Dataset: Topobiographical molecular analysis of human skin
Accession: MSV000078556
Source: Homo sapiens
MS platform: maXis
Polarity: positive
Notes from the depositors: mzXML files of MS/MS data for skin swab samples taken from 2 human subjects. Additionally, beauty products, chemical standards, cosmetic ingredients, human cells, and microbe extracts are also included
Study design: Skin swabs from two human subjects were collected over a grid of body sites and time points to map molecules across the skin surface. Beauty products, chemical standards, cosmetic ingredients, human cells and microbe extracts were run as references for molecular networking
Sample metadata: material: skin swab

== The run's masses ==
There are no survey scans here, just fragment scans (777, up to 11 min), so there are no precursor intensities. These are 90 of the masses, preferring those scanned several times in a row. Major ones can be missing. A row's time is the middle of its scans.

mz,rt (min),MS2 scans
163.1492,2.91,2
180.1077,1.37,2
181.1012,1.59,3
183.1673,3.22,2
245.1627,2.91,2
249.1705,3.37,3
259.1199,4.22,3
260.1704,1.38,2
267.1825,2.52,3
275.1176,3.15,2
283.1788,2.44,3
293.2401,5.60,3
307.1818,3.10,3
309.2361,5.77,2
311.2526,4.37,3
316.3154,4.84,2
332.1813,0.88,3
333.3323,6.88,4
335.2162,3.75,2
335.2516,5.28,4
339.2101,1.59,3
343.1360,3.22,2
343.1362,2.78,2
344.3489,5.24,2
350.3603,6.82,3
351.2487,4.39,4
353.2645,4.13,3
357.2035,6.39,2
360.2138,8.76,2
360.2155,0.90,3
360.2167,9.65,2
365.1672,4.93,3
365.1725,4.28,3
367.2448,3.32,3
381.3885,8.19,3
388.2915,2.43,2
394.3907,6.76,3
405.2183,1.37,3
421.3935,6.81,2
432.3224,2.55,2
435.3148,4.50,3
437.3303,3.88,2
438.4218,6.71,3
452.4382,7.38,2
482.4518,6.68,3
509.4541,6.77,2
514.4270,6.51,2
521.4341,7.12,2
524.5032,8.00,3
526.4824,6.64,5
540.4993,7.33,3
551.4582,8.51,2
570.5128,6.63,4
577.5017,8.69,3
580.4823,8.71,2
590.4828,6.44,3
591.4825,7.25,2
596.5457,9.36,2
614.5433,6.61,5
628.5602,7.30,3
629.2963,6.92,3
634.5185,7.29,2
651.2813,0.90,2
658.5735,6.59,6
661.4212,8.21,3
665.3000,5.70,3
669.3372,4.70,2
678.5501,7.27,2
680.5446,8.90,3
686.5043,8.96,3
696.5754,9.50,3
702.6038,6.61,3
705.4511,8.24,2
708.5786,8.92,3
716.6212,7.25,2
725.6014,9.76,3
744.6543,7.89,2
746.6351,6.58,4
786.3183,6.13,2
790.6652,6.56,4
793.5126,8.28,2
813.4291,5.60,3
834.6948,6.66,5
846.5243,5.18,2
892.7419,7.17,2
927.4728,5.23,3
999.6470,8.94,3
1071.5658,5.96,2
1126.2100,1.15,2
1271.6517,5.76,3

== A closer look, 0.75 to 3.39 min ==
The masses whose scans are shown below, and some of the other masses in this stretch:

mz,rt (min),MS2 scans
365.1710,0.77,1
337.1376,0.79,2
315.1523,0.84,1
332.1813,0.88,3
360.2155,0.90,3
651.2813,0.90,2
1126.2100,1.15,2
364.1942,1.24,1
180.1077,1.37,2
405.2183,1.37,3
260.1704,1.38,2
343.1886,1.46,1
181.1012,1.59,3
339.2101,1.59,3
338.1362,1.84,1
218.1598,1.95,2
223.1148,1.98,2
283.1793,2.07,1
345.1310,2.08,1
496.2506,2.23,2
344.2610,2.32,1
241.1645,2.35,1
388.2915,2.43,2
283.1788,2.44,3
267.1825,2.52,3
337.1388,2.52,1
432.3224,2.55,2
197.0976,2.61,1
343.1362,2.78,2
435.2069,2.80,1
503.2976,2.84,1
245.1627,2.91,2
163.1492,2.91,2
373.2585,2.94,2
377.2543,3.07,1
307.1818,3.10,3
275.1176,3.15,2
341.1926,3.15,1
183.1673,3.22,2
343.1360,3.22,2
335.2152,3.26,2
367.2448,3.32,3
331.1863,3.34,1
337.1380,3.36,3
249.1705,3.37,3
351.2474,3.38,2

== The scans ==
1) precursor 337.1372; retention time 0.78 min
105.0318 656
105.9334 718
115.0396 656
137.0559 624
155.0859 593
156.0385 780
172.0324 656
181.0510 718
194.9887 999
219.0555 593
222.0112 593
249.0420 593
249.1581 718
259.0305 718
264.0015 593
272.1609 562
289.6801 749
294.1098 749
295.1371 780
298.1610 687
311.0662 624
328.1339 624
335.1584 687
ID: Best ion formula, uncertain: C19H22NaO4+. This ion alone may not settle the call.

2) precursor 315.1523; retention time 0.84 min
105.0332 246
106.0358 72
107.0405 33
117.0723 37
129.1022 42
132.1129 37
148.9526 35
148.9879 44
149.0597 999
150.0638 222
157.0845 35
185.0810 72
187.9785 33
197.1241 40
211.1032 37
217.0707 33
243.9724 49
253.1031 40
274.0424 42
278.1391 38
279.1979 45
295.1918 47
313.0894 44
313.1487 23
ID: Best ion formula, uncertain: C17H24NaO4+.
Peak formulas, by exact mass:
m/z 105.0332 C7H5O+
m/z 149.0597 C9H9O2+ loss of C8H15NaO2
m/z 185.0810 C9H13O4+ loss of C8H11Na
Chance of each structure for C17H24O4 [M+Na]+:
2-octanoyloxyethyl benzoate, CCCCCCCC(=O)OCCOC(=O)c1ccccc1 (19%)
2-(2-ethylhexanoyloxy)ethyl benzoate, CCCCC(CC)C(=O)OCCOC(=O)c1ccccc1 (5%)
something else (76%)

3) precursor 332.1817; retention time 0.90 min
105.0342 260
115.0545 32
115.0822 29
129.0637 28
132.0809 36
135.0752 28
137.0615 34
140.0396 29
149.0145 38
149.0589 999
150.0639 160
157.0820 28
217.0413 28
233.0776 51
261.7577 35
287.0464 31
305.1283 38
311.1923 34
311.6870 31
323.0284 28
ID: Best ion formula, uncertain: C19H26NO4+. A better scan would help confirm this.
Peak formulas, by exact mass:
m/z 105.0342 C7H5O+
m/z 149.0589 C9H9O2+ loss of C10H17NO2
m/z 233.0776 C13H13O4+ loss of C6H13N

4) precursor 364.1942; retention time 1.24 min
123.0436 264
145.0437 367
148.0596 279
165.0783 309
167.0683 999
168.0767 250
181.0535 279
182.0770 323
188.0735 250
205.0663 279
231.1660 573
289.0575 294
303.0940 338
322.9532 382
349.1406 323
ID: Best ion formula, uncertain: C19H27N2O5+. The selected precursor is its M+1 isotope peak.

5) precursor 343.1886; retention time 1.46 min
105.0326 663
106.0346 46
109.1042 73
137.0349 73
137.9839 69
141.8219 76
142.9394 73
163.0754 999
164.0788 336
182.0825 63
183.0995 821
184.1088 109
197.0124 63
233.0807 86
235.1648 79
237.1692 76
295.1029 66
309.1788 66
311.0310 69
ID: Best ion formula, uncertain: C21H27O4+.
Peak formulas, by exact mass:
m/z 105.0326 C7H5O+
m/z 163.0754 C10H11O2+ loss of C11H16O2
m/z 183.0995 C10H15O3+ loss of C11H12O
m/z 233.0807 C13H13O4+ loss of C8H14

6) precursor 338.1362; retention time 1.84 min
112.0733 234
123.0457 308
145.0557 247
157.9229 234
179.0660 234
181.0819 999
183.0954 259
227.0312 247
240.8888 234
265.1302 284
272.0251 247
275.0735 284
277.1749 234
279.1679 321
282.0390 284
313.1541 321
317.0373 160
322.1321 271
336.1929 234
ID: Best ion formula, uncertain: C18H21NNaO4+. This ion alone may not settle the call.

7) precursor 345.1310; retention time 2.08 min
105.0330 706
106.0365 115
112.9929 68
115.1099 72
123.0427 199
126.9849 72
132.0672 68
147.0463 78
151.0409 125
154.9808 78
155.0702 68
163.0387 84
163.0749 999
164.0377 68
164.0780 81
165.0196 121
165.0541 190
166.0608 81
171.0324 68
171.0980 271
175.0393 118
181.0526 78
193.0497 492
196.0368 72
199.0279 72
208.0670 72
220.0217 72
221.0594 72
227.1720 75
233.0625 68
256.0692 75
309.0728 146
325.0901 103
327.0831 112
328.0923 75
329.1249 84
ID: Best ion formula, uncertain: C19H21O6+.
Peak formulas, by exact mass:
m/z 105.0330 C7H5O+
m/z 115.1099 C7H15O+
m/z 123.0427 C7H7O2+
m/z 155.0702 C8H11O3+ loss of C11H10O3
m/z 163.0387 C9H7O3+ loss of C10H14O3
m/z 163.0749 C10H11O2+ loss of C9H10O4
m/z 165.0541 C9H9O3+ loss of C10H12O3
m/z 175.0393 C10H7O3+ loss of C9H14O3
m/z 193.0497 C10H9O4+ loss of C9H12O2

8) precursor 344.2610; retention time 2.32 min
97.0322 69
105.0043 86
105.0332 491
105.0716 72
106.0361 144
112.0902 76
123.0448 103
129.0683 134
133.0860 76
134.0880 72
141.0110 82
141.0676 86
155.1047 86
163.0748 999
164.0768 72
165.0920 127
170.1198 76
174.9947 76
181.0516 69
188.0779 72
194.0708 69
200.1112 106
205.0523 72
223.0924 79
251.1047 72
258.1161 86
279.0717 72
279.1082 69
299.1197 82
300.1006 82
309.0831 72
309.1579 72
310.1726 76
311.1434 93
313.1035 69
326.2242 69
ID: Best ion formula, uncertain: C22H34NO2+. A better scan would help confirm this.
Peak formulas, by exact mass:
m/z 105.0332 C7H5O+
m/z 123.0448 C7H7O2+
m/z 129.0683 C10H9+
m/z 141.0676 C11H9+
m/z 155.1047 C9H15O2+ loss of C13H19N
m/z 163.0748 C10H11O2+ loss of C12H23N
m/z 165.0920 C10H13O2+ loss of C12H21N

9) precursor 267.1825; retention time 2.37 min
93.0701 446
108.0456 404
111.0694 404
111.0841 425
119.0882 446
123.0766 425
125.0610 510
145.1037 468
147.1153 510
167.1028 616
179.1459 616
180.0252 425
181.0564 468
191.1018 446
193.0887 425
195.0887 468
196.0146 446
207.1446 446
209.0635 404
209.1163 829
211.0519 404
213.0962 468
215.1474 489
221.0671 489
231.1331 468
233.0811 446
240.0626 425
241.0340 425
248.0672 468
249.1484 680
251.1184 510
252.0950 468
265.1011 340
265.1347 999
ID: Best ion formula, uncertain: C16H24N2Na+.

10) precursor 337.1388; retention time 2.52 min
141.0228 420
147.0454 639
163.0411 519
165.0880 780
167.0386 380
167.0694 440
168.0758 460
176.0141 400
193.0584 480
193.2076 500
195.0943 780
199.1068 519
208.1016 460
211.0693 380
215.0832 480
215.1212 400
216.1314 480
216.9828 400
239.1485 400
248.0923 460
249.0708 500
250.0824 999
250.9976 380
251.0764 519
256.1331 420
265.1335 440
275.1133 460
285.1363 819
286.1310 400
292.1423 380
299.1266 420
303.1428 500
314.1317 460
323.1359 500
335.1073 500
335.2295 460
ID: Best ion formula, uncertain: C19H22NaO4+. This ion alone may not settle the call.

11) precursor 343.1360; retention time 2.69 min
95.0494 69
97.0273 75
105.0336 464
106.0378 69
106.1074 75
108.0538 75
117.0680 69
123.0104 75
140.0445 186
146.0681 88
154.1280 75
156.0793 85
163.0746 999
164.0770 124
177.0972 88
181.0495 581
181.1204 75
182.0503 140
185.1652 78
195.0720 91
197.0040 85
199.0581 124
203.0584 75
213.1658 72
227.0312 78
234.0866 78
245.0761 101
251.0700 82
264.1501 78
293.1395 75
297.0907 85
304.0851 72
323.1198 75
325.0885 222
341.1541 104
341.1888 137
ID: Best ion formula, uncertain: C17H19N4O4+. A better scan would help confirm this.
Peak formulas, by exact mass:
m/z 95.0494 C6H7O+
m/z 97.0273 C5H5O2+
m/z 105.0336 C7H5O+
m/z 108.0538 C5H6N3+
m/z 117.0680 C9H9+
m/z 140.0445 C5H6N3O2+
m/z 156.0793 C11H10N+ loss of C6H9N3O4
m/z 163.0746 C10H11O2+ loss of C7H8N4O2
m/z 177.0972 C5H13N4O3+ loss of C12H6O
m/z 227.0312 C13H7O4+ loss of C4H12N4
m/z 234.0866 C11H12N3O3+ loss of C6H7NO

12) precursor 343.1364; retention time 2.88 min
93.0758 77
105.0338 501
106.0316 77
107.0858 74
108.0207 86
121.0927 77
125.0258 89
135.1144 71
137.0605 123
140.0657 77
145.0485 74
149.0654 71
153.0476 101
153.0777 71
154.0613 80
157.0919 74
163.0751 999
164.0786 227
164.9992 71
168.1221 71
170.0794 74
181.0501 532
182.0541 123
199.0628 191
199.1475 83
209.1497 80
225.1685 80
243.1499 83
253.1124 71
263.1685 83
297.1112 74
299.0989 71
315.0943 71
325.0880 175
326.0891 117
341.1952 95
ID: Best ion formula, uncertain: C17H19N4O4+. A better scan would help confirm this.
Peak formulas, by exact mass:
m/z 105.0338 C7H5O+
m/z 107.0858 C8H11+
m/z 135.1144 C10H15+
m/z 137.0605 C8H9O2+
m/z 154.0613 C6H8N3O2+ loss of C11H11NO2
m/z 163.0751 C10H11O2+ loss of C7H8N4O2
m/z 170.0794 C8H12NO3+ loss of C9H7N3O
m/z 199.1475 C15H19+ loss of C2N4O4
m/z 243.1499 C15H19N2O+ loss of C2N2O3
m/z 299.0989 C16H15N2O4+ loss of CH4N2

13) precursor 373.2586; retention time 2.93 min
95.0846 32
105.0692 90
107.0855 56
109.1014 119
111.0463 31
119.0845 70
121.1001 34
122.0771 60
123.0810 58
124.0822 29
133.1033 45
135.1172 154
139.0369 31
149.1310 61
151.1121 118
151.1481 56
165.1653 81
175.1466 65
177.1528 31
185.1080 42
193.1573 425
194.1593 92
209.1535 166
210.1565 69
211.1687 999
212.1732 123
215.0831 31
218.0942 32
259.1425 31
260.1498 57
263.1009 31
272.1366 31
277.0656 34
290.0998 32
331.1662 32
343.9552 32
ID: Best ion formula, uncertain: C20H37O6+. The call may need more than this one scan.
Peak formulas, by exact mass:
m/z 105.0692 C8H9+
m/z 107.0855 C8H11+
m/z 109.1014 C8H13+
m/z 119.0845 C9H11+
m/z 123.0810 C8H11O+
m/z 135.1172 C10H15+
m/z 149.1310 C11H17+
m/z 151.1121 C10H15O+
m/z 151.1481 C11H19+
m/z 175.1466 C13H19+
m/z 193.1573 C13H21O+ loss of C7H16O5
m/z 209.1535 C13H21O2+ loss of C7H16O4
m/z 211.1687 C13H23O2+ loss of C7H14O4

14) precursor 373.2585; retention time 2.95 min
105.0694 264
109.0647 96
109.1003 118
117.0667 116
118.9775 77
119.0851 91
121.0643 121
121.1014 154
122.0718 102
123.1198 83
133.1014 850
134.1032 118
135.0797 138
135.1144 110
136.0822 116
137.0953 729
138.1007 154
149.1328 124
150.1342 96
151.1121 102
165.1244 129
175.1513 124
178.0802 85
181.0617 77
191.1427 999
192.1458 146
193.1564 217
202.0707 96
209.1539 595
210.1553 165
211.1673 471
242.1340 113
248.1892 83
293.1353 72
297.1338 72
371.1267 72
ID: Best ion formula, uncertain: C20H37O6+.
Peak formulas, by exact mass:
m/z 105.0694 C8H9+
m/z 109.0647 C7H9O+
m/z 109.1003 C8H13+
m/z 119.0851 C9H11+
m/z 121.0643 C8H9O+
m/z 121.1014 C9H13+
m/z 133.1014 C10H13+
m/z 135.0797 C9H11O+
m/z 135.1144 C10H15+
m/z 137.0953 C9H13O+
m/z 149.1328 C11H17+
m/z 151.1121 C10H15O+
m/z 191.1427 C13H19O+
m/z 193.1564 C13H21O+ loss of C7H16O5
m/z 209.1539 C13H21O2+ loss of C7H16O4
m/z 211.1673 C13H23O2+ loss of C7H14O4

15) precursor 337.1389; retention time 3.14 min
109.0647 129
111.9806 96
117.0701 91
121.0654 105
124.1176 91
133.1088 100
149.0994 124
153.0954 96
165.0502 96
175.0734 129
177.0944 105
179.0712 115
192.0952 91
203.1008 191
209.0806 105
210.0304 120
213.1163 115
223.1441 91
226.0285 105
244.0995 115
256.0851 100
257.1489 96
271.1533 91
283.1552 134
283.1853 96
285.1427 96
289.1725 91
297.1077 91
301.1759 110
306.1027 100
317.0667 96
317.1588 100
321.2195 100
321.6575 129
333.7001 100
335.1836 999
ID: Best ion formula, uncertain: C19H22NaO4+. This ion alone may not settle the call.

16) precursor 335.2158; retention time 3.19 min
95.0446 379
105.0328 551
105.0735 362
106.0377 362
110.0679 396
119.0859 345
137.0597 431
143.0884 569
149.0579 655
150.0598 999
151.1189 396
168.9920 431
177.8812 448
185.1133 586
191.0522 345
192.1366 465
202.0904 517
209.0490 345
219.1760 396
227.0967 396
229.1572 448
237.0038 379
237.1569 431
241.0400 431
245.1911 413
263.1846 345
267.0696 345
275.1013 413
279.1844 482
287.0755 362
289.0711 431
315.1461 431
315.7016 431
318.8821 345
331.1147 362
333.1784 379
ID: Best ion formula, uncertain: C18H32NaO4+. This ion alone may not settle the call.

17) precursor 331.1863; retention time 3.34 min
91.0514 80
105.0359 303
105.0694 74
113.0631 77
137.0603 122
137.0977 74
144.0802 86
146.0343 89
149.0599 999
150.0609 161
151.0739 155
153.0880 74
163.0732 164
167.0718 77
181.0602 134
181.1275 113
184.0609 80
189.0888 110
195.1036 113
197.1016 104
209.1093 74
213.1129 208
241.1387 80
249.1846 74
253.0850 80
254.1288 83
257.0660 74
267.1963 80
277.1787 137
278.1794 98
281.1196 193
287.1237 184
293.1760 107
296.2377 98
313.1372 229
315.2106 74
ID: Best ion formula, uncertain: C20H27O4+. A better scan would help confirm this.
Peak formulas, by exact mass:
m/z 105.0694 C8H9+
m/z 137.0603 C8H9O2+ loss of C12H18O2
m/z 149.0599 C9H9O2+ loss of C11H18O2
m/z 151.0739 C9H11O2+ loss of C11H16O2
m/z 163.0732 C10H11O2+ loss of C10H16O2
m/z 189.0888 C12H13O2+ loss of C8H14O2
m/z 213.1129 C11H17O4+ loss of C9H10
m/z 249.1846 C16H25O2+ loss of C4H2O2
m/z 277.1787 C17H25O3+ loss of C3H2O
m/z 287.1237 C17H19O4+ loss of C3H8
m/z 293.1760 C17H25O4+ loss of C3H2

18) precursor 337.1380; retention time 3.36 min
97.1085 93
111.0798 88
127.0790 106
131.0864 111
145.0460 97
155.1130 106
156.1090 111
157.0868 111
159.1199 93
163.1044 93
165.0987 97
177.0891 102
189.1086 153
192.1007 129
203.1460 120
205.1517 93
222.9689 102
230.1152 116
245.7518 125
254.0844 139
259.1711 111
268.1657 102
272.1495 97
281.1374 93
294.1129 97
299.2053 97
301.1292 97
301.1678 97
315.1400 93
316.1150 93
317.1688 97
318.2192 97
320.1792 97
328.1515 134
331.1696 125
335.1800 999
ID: Best ion formula, uncertain: C19H22NaO4+. This ion alone may not settle the call.

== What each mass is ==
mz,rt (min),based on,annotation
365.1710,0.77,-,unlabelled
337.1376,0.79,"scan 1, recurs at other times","tentatively C19H22NaO4+ (perhaps background, or a peak's tail)"
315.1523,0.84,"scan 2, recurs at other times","tentatively C17H24NaO4+ (perhaps background, or a peak's tail)"
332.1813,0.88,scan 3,tentatively C19H26NO4+
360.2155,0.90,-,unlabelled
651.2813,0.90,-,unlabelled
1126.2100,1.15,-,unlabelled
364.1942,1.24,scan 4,perhaps an isotope peak of C19H27N2O5+
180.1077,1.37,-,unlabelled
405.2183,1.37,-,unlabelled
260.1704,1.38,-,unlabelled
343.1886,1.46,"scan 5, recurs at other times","tentatively C21H27O4+ (perhaps background, or a peak's tail)"
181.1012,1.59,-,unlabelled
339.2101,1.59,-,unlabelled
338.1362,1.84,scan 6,tentatively C18H21NNaO4+
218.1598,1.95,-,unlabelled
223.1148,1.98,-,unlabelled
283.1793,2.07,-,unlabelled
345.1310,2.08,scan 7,tentatively C19H21O6+
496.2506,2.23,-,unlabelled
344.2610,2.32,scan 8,tentatively C22H34NO2+
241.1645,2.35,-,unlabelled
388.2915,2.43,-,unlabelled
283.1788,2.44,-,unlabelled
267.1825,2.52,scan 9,tentatively C16H24N2Na+
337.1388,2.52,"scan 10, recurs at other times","tentatively C19H22NaO4+ (perhaps background, or a peak's tail)"
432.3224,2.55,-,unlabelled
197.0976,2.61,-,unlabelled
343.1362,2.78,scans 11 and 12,tentatively C17H19N4O4+
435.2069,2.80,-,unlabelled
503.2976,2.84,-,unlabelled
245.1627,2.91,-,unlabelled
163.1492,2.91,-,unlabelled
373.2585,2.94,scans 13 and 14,tentatively C20H37O6+
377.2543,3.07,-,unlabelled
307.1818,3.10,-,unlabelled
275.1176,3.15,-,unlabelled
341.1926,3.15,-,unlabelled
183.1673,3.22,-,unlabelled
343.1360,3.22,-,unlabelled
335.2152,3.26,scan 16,tentatively C18H32NaO4+
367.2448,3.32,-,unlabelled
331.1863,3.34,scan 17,tentatively C20H27O4+
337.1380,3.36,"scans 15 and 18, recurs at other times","tentatively C19H22NaO4+ (perhaps background, or a peak's tail)"
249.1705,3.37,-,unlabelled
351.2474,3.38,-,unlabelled